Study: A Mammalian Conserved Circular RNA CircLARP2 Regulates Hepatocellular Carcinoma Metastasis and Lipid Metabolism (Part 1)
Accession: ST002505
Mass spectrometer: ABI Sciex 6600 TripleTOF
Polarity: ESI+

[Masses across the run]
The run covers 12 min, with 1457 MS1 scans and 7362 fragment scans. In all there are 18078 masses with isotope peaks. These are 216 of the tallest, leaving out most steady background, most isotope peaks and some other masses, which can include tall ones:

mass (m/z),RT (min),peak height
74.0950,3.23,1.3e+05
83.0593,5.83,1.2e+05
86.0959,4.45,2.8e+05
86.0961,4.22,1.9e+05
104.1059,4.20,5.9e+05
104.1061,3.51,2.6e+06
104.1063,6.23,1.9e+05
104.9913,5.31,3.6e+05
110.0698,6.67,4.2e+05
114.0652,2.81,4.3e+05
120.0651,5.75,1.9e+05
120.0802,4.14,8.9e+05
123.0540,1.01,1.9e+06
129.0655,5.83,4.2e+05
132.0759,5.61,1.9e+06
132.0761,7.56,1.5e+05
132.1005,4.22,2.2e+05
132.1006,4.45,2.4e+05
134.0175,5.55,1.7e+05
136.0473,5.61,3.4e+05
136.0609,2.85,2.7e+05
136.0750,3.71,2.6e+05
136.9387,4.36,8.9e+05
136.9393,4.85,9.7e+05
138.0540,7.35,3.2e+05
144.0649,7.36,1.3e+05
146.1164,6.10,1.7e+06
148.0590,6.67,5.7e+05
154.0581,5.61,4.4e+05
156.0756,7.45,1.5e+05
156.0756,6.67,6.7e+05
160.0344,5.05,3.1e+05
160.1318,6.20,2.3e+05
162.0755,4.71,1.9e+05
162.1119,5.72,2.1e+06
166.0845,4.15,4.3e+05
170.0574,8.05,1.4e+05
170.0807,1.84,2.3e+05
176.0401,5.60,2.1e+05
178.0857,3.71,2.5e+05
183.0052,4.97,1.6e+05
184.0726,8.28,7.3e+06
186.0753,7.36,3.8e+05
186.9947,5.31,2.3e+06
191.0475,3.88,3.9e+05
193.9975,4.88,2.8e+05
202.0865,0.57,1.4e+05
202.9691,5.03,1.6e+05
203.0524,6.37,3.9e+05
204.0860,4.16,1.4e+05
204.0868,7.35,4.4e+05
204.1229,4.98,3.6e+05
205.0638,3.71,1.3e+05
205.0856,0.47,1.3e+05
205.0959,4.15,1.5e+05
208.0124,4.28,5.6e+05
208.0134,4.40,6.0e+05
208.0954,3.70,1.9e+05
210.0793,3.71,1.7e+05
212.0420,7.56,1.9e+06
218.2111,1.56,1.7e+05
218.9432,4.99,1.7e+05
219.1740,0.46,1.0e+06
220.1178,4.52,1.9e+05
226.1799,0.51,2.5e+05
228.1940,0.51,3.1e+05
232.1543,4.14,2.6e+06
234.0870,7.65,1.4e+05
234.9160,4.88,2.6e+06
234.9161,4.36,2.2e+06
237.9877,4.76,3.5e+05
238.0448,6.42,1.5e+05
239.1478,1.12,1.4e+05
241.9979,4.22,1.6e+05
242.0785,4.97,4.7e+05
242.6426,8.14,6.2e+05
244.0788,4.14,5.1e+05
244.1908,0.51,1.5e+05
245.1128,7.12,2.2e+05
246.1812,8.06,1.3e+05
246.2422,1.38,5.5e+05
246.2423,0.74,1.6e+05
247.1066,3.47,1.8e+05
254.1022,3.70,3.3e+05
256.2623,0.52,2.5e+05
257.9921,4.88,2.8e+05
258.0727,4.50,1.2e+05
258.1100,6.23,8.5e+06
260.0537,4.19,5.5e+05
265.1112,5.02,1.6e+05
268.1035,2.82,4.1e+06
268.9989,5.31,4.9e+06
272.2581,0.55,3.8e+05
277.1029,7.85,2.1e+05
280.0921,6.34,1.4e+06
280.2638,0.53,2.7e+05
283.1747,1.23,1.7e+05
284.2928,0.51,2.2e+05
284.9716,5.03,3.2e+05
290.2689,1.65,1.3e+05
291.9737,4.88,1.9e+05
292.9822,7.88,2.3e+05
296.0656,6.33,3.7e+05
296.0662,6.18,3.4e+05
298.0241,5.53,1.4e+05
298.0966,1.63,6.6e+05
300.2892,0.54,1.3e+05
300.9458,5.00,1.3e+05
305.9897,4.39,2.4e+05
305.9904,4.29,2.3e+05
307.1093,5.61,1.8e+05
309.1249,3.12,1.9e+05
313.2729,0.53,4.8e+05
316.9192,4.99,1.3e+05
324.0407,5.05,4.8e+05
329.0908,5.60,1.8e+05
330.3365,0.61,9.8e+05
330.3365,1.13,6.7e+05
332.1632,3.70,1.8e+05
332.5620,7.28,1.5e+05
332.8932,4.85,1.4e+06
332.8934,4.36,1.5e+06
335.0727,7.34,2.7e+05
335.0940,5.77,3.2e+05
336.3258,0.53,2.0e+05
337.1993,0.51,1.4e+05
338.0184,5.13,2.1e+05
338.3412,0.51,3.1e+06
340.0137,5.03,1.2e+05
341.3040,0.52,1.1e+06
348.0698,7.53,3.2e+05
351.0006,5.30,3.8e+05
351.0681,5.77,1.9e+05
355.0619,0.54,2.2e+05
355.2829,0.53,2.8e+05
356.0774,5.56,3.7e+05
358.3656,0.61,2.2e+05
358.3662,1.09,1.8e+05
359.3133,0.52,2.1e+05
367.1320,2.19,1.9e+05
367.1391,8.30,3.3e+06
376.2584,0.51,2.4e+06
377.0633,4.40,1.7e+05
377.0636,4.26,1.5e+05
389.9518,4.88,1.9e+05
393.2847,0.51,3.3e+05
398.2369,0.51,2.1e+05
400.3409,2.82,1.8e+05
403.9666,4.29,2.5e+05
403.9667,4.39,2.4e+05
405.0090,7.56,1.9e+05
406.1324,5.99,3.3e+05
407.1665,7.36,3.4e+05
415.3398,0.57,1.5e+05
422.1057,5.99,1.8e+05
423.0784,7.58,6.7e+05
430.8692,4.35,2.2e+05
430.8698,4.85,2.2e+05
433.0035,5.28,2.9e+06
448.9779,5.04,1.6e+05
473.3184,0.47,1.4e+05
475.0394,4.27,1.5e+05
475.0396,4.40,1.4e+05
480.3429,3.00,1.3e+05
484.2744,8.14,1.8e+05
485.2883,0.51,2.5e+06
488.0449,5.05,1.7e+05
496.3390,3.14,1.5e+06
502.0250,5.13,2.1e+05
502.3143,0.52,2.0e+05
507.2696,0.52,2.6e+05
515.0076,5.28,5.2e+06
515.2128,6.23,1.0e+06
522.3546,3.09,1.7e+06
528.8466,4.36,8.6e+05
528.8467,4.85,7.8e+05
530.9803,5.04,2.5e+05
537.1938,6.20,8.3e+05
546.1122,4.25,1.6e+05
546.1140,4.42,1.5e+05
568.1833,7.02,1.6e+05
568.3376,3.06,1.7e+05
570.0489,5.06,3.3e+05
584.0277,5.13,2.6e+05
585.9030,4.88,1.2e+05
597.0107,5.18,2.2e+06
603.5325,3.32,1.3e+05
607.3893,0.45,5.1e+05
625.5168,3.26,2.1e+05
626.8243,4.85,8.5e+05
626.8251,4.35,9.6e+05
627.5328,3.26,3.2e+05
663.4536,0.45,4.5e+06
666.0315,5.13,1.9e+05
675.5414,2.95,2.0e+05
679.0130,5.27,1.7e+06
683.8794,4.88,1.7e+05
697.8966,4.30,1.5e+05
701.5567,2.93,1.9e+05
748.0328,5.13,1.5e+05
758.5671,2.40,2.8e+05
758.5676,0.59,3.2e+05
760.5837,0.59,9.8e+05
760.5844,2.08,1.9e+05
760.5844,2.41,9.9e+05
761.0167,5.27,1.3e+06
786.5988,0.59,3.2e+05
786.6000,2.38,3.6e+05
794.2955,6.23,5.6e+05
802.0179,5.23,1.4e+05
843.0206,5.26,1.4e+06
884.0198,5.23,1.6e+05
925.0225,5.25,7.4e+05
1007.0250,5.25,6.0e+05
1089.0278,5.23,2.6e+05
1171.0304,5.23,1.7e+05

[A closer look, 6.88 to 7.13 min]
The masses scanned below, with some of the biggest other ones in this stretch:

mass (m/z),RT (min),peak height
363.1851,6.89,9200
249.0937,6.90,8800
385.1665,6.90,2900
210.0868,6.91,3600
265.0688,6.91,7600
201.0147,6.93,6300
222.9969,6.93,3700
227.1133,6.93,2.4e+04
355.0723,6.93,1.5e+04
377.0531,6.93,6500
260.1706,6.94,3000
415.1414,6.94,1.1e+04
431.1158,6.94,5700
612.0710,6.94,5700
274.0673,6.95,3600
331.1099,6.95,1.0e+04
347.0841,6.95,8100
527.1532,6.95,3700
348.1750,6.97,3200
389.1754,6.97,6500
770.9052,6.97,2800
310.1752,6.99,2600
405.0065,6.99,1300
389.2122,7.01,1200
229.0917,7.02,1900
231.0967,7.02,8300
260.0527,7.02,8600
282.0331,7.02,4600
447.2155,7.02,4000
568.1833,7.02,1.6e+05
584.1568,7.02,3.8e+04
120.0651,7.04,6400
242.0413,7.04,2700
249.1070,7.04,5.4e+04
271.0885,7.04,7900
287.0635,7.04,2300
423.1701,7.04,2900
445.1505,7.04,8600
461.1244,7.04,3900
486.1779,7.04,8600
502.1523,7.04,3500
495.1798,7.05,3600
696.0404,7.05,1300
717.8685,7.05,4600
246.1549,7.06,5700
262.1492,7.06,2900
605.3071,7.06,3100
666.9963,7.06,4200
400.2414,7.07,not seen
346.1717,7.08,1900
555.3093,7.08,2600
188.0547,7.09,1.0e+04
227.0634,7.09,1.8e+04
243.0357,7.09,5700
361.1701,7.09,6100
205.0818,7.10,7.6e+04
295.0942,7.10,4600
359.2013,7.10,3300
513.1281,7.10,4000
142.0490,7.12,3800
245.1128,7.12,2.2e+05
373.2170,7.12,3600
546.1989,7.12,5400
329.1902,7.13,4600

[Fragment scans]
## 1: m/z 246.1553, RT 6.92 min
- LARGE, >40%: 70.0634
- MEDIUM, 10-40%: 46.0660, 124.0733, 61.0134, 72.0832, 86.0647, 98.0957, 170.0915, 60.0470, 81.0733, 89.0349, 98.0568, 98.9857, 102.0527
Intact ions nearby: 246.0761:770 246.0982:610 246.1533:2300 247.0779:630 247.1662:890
Composition C9H20N5O3+; not identified further. A better scan would help confirm this. The spectrum may be mixed.

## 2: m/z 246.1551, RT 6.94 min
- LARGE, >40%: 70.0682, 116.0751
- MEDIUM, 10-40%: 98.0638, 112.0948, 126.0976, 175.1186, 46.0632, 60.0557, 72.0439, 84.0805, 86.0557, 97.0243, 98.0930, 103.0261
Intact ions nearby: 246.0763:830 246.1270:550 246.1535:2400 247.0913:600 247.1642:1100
Composition C9H20N5O3+; not identified further. A better scan would help confirm this. The spectrum may be mixed.

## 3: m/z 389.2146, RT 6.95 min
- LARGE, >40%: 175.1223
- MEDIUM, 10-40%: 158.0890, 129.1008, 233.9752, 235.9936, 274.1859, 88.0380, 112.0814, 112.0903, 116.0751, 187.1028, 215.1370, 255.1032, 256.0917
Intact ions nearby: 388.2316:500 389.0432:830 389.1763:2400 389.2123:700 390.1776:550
By mass alone: 88.0380 C3H6NO2+. The spectrum may be mixed.

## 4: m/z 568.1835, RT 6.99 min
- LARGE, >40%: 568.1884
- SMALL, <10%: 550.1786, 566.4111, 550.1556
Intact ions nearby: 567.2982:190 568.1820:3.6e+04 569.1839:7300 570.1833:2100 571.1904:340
Best ion formula, uncertain: C20H35NNaO16+. This ion alone may not settle the call.
Peak formulas, by exact mass: 550.1786: C20H33NNaO15+ loss of H2O; 568.1884: C20H35NNaO16+ precursor

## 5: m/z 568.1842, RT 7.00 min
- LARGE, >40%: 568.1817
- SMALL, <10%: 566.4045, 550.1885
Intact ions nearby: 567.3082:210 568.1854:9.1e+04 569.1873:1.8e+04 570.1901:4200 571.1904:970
Best ion formula, uncertain: C20H35NNaO16+. This ion alone may not settle the call.

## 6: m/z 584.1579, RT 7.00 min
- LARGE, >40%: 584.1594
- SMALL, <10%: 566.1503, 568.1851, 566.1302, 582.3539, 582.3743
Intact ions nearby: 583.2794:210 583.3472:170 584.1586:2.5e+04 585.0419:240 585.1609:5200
Best ion formula, uncertain: C20H35KNO16+. This ion alone may not settle the call.

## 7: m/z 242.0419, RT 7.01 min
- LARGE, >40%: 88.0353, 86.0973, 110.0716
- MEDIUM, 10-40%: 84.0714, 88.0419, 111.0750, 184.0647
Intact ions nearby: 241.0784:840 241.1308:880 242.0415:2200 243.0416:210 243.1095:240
Composition C6H13NO7P+; not identified further. This ion alone may not settle the call.

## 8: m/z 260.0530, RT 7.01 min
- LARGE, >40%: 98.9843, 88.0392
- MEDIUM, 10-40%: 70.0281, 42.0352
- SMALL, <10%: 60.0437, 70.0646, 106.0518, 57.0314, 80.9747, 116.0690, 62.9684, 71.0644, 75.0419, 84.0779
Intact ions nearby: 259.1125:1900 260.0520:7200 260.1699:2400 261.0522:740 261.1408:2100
Tentatively glycero-3-phosphoserine, NC(COP(=O)(O)OCC(O)CO)C(=O)O (C6H14NO8P, [M+H]+). Class: Glycerophospholipids.
Possible structures for C6H14NO8P [M+H]+ (probability): glycero-3-phosphoserine, NC(COP(=O)(O)OCC(O)CO)C(=O)O 0.62; NC(COP(=O)(O)OC(CO)CO)C(=O)O 0.06; not listed 0.32
Peak formulas, by exact mass: 42.0352: C2H4N+; 60.0437: C2H6NO+; 70.0281: C3H4NO+; 70.0646: C4H8N+; 80.9747: H2O3P+; 88.0392: C3H6NO2+; 98.9843: H4O4P+; 116.0690: C5H10NO2+

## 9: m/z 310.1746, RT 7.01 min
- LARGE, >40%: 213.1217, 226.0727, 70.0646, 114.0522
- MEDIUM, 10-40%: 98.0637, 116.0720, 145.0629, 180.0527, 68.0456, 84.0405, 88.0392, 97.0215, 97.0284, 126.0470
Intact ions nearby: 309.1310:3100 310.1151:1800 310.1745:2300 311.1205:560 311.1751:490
Best ion formula, uncertain: C15H24N3O4+. This spectrum alone may not be enough to confirm it.
Possible structures for C15H23N3O4 [M+H]+ (probability): Pro-Pro-Pro, O=C(O)C1CCCN1C(=O)C1CCCN1C(=O)C1CCCN1 0.50; not listed 0.50
Peak formulas, by exact mass: 70.0646: C4H8N+; 88.0392: C3H6NO2+; 97.0284: C5H5O2+; 116.0720: C5H10NO2+; 213.1217: C10H17N2O3+ loss of C5H7NO

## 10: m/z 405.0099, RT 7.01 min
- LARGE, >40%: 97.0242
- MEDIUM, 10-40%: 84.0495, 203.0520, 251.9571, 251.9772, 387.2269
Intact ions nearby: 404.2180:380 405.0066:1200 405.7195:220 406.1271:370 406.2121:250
Composition C9H15N2O12P2+; not identified further. A better scan would help confirm this. Some main peaks are unassigned, so the spectrum may be mixed.

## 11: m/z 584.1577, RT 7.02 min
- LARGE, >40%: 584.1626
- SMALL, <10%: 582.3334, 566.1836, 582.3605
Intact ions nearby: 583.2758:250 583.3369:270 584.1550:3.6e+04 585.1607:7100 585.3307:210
Best ion formula, uncertain: C20H35KNO16+. This ion alone may not settle the call.

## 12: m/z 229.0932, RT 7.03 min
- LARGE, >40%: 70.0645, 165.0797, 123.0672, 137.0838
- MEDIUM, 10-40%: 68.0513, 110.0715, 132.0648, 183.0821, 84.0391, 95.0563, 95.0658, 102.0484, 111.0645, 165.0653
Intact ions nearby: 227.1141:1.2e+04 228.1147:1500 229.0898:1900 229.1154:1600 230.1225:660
By mass alone: 132.0648 C5H10NO3+, 70.0645 C4H8N+. Possible markers: 70.0645 (proline immonium).

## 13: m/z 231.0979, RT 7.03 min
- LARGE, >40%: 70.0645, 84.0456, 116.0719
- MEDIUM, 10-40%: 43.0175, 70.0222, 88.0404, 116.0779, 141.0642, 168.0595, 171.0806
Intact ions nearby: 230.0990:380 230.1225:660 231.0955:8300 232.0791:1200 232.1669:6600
Best ion formula, uncertain: C9H15N2O5+. A better scan would help confirm this.
Peak formulas, by exact mass: 43.0175: C2H3O+; 70.0645: C4H8N+; 84.0456: C4H6NO+; 88.0404: C3H6NO2+; 116.0719: C5H10NO2+; 141.0642: C6H9N2O2+ loss of C3H6O3

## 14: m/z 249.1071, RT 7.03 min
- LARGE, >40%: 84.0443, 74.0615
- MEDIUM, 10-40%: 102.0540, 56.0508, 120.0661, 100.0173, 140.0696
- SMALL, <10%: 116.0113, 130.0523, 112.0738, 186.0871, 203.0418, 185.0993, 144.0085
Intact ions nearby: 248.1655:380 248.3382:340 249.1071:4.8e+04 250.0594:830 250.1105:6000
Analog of Gamma-Glutamylalanine (CC(NC(=O)CCC(N)C(=O)O)C(=O)O); mass difference +30.0106, +CH2O. So [M+H]+ of C9H16N2O6. The scaffold is a hypothesis.
Peak formulas, by exact mass: 56.0508: C3H6N+; 74.0615: C3H8NO+; 84.0443: C4H6NO+; 102.0540: C4H8NO2+; 120.0661: C4H10NO3+; 140.0696: C7H10NO2+

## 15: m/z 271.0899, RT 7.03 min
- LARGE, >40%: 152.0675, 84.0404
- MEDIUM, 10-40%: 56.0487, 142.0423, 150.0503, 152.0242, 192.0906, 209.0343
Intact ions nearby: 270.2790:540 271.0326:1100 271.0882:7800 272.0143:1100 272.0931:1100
Comes out with scan 14, and together they fit one molecule, C9H16N2O6, as [M+H]+ there and [M+Na]+ here. So this ion is probably C9H16N2NaO6+.
Peak formulas, by exact mass: 56.0487: C3H6N+; 84.0404: C2H7NNaO+; 152.0675: C6H11NNaO2+

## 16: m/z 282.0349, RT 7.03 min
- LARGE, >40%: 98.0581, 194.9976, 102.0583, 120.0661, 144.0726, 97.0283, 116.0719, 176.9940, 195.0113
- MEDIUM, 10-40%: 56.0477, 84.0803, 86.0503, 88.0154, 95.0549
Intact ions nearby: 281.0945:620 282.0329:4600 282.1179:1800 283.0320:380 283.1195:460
Appears at about the same time as scan 8, and together they fit one molecule, C6H14NO8P, as [M+H]+ there and [M+Na]+ here. Tentatively glycero-3-phosphoserine, NC(COP(=O)(O)OCC(O)CO)C(=O)O (C6H14NO8P, [M+Na]+).

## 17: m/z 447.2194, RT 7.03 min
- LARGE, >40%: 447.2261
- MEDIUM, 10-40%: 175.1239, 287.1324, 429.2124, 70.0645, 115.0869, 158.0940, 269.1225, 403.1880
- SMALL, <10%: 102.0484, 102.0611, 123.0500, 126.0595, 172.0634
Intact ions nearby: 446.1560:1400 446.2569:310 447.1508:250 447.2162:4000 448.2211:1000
Neutral losses: H2O to 429.2124. By mass alone: 115.0869 C5H11N2O+, 70.0645 C4H8N+. Possible markers: 70.0645 (proline immonium).

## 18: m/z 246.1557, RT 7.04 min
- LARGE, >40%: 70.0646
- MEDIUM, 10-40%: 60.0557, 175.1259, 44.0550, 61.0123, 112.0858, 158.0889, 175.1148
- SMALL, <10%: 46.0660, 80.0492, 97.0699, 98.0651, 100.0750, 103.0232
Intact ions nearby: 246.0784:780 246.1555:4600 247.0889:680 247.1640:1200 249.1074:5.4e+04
Best ion formula, uncertain: C9H20N5O3+. Class: Carboxylic acids and derivatives.
Possible structures for C9H19N5O3 [M+H]+ (probability): alanylarginine, CC(N)C(=O)NC(CCCN=C(N)N)C(=O)O 0.13; Arginylalanine, CC(NC(=O)C(N)CCCNC(=N)N)C(=O)O 0.09; not listed 0.78
Peak formulas, by exact mass: 46.0660: C2H8N+; 70.0646: C4H8N+; 80.0492: C5H6N+; 100.0750: C5H10NO+; 112.0858: C5H10N3+

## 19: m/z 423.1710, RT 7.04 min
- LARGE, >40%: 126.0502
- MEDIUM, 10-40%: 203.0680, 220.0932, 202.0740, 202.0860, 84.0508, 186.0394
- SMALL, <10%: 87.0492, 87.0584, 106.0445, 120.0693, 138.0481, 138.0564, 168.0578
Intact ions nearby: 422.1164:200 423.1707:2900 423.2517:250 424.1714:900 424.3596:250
Best ion formula, uncertain: C15H27N4O10+.
Peak formulas, by exact mass: 138.0564: C7H8NO2+; 186.0394: C7H8NO5+; 202.0860: C12H12NO2+; 220.0932: C7H14N3O5+

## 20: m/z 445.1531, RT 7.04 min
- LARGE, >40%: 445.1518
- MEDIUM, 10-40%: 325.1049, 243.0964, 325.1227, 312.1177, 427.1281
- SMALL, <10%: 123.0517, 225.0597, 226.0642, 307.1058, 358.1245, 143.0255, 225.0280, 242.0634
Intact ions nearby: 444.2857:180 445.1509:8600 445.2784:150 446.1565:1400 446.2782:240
Appears at about the same time as scan 19, and the two masses fit one molecule, C15H26N4O10, as [M+H]+ there and [M+Na]+ here. From this scan alone: Unassigned.

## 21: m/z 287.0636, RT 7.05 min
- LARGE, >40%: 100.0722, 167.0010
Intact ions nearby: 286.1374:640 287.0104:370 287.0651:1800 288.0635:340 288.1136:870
Appears at about the same time as scan 14, and together they fit one molecule, C9H16N2O6, as [M+H]+ there and [M+K]+ here. So this ion is probably C9H16KN2O6+.

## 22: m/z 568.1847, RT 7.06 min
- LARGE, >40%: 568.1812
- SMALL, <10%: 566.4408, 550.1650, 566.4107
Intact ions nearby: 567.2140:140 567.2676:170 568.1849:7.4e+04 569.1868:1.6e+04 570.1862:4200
Best ion formula, uncertain: C20H35NNaO16+. This ion alone may not settle the call.

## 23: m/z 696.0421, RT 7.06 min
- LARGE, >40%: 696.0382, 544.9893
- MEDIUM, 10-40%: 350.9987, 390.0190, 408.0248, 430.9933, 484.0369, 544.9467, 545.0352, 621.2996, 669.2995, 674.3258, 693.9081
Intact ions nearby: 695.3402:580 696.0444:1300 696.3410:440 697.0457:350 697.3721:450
Ranked ion formulas (unconfirmed): C28H19NNaO19+, score 0.08. The spectrum may be mixed.

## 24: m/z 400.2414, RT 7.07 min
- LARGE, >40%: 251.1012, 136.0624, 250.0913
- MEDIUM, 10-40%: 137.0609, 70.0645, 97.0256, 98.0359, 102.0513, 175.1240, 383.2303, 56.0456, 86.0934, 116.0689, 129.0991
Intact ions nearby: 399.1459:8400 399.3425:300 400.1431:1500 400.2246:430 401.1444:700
By mass alone: 116.0689 C5H10NO2+, 70.0645 C4H8N+. Possible markers: 70.0645 (proline immonium).

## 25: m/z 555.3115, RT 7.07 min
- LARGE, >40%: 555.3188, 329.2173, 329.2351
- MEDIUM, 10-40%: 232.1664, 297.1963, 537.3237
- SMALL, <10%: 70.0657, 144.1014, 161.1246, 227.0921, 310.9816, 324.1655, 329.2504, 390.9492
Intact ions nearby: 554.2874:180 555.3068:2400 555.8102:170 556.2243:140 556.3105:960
By mass alone: 70.0657 C4H8N+.

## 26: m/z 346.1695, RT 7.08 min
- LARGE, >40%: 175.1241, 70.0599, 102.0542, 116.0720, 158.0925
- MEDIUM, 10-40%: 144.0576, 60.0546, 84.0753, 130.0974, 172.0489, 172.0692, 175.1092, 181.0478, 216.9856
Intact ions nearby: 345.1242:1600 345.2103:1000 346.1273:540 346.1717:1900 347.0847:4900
Best ion formula, uncertain: C13H24N5O6+. This ion alone may not settle the call.
Peak formulas, by exact mass: 102.0542: C4H8NO2+; 116.0720: C5H10NO2+; 130.0974: C5H12N3O+; 158.0925: C6H12N3O2+; 172.0489: C9H6N3O+; 175.1092: C7H15N2O3+; 175.1241: C11H15N2+

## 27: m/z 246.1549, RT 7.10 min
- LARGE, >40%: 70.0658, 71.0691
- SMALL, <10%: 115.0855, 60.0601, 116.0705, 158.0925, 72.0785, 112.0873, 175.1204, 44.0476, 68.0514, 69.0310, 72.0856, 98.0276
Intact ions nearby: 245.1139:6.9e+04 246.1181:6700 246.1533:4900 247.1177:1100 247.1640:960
Likely formula C9H19N5O3 ([M+H]+, ion C9H20N5O3+). Class: Carboxylic acids and derivatives. A better scan would help confirm this. The spectrum may be mixed.
Possible structures for C9H19N5O3 [M+H]+ (probability): Arginylalanine, CC(NC(=O)C(N)CCCNC(=N)N)C(=O)O 0.38; alanylarginine, CC(N)C(=O)NC(CCCN=C(N)N)C(=O)O 0.04; not listed 0.58
Peak formulas, by exact mass: 70.0658: C4H8N+; 112.0873: C5H10N3+; 115.0855: C5H11N2O+; 116.0705: C5H10NO2+; 158.0925: C6H12N3O2+ loss of C3H8N2O

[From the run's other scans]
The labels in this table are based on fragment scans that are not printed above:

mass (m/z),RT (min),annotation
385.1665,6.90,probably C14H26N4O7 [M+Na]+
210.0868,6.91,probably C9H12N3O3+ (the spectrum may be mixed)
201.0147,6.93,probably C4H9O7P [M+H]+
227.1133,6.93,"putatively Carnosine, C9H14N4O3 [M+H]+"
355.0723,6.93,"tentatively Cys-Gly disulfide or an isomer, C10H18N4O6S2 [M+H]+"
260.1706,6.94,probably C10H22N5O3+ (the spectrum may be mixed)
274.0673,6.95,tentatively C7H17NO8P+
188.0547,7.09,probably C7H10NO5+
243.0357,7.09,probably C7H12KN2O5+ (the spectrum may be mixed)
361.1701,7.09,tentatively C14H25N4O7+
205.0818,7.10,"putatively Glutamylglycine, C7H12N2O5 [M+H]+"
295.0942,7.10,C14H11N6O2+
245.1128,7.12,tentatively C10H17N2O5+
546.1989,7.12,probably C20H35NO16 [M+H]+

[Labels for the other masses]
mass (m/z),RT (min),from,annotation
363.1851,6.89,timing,probably [M+H]+ of the molecule that gives 385.1665 (C14H26N4O7)
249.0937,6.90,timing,probably [M+Na]+ of the molecule that gives 227.1133 (putatively Carnosine)
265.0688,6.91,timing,probably [M+K]+ of the molecule that gives 227.1133 (putatively Carnosine)
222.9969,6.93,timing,probably [M+Na]+ of the molecule that gives 201.0147 (C4H9O7P)
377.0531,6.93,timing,probably [M+Na]+ of the molecule that gives 355.0723 (tentatively Cys-Gly disulfide or an isomer)
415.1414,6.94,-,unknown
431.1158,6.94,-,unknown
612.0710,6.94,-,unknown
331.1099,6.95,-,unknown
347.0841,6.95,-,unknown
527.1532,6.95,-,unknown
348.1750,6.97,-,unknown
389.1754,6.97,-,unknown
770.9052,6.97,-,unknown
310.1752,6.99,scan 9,tentatively C15H24N3O4+
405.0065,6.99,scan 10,probably C9H15N2O12P2+ (the spectrum may be mixed)
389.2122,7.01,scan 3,unknown
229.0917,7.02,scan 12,unknown
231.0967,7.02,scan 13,tentatively C9H15N2O5+
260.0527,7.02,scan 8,"tentatively glycero-3-phosphoserine, C6H14NO8P [M+H]+"
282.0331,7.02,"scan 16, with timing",probably [M+Na]+ of the molecule that gives 260.0527 (tentatively glycero-3-phosphoserine)
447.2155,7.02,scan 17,unknown
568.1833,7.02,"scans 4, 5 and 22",tentatively C20H35NNaO16+
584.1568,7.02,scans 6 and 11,tentatively C20H35KNO16+
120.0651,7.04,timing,probably an in-source fragment of the molecule that gives 249.1070 (C9H16N2O6)
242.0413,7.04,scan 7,probably C6H13NO7P+
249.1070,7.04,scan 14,probably C9H16N2O6 [M+H]+
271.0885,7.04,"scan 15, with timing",probably [M+Na]+ of the molecule that gives 249.1070 (C9H16N2O6)
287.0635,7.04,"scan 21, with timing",probably [M+K]+ of the molecule that gives 249.1070 (C9H16N2O6)
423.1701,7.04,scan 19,"tentatively C15H27N4O10+, which with 445.1505 and 461.1244 fits [M+H]+ of C15H26N4O10"
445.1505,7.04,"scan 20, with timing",probably [M+Na]+ of the molecule that gives 423.1701 (tentatively C15H26N4O10)
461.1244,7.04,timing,probably [M+K]+ of the molecule that gives 423.1701 (tentatively C15H26N4O10)
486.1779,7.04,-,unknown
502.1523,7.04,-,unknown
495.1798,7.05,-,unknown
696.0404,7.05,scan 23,unknown
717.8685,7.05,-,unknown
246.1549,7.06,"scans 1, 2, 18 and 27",probably C9H19N5O3 [M+H]+ (the spectrum may be mixed)
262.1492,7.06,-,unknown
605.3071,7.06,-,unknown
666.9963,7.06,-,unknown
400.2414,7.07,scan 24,unknown
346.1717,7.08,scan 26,tentatively C13H24N5O6+
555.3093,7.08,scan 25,unknown
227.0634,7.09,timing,probably [M+Na]+ of the molecule that gives 205.0818 (putatively Glutamylglycine)
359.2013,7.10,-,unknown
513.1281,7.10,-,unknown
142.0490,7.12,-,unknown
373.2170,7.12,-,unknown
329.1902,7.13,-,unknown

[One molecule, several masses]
- At 6.90 min, 2 masses probably come from one molecule, C14H26N4O7: 385.1665 [M+Na]+ and 363.1851 [M+H]+.
- At 6.93 min, 3 masses probably come from one molecule, putatively Carnosine (C9H14N4O3): 227.1133 [M+H]+, 249.0937 [M+Na]+ and 265.0688 [M+K]+.
- At 6.93 min, 2 masses probably come from one molecule, tentatively Cys-Gly disulfide or an isomer (C10H18N4O6S2): 355.0723 [M+H]+ and 377.0531 [M+Na]+.
- At 6.93 min, 2 masses probably come from one molecule, C4H9O7P: 201.0147 [M+H]+ and 222.9969 [M+Na]+.
- At 7.02 min, 2 masses probably come from one molecule, tentatively glycero-3-phosphoserine (C6H14NO8P): 260.0527 [M+H]+ and 282.0331 [M+Na]+.
- At 7.04 min, 4 masses probably come from one molecule, C9H16N2O6: 249.1070 [M+H]+, 271.0885 [M+Na]+, 287.0635 [M+K]+ and 120.0651 fragment.
- At 7.04 min, 3 masses probably come from one molecule, C15H26N4O10: 423.1701 [M+H]+, 445.1505 [M+Na]+ and 461.1244 [M+K]+.
- At 7.10 min, 2 masses probably come from one molecule, putatively Glutamylglycine (C7H12N2O5): 205.0818 [M+H]+ and 227.0634 [M+Na]+.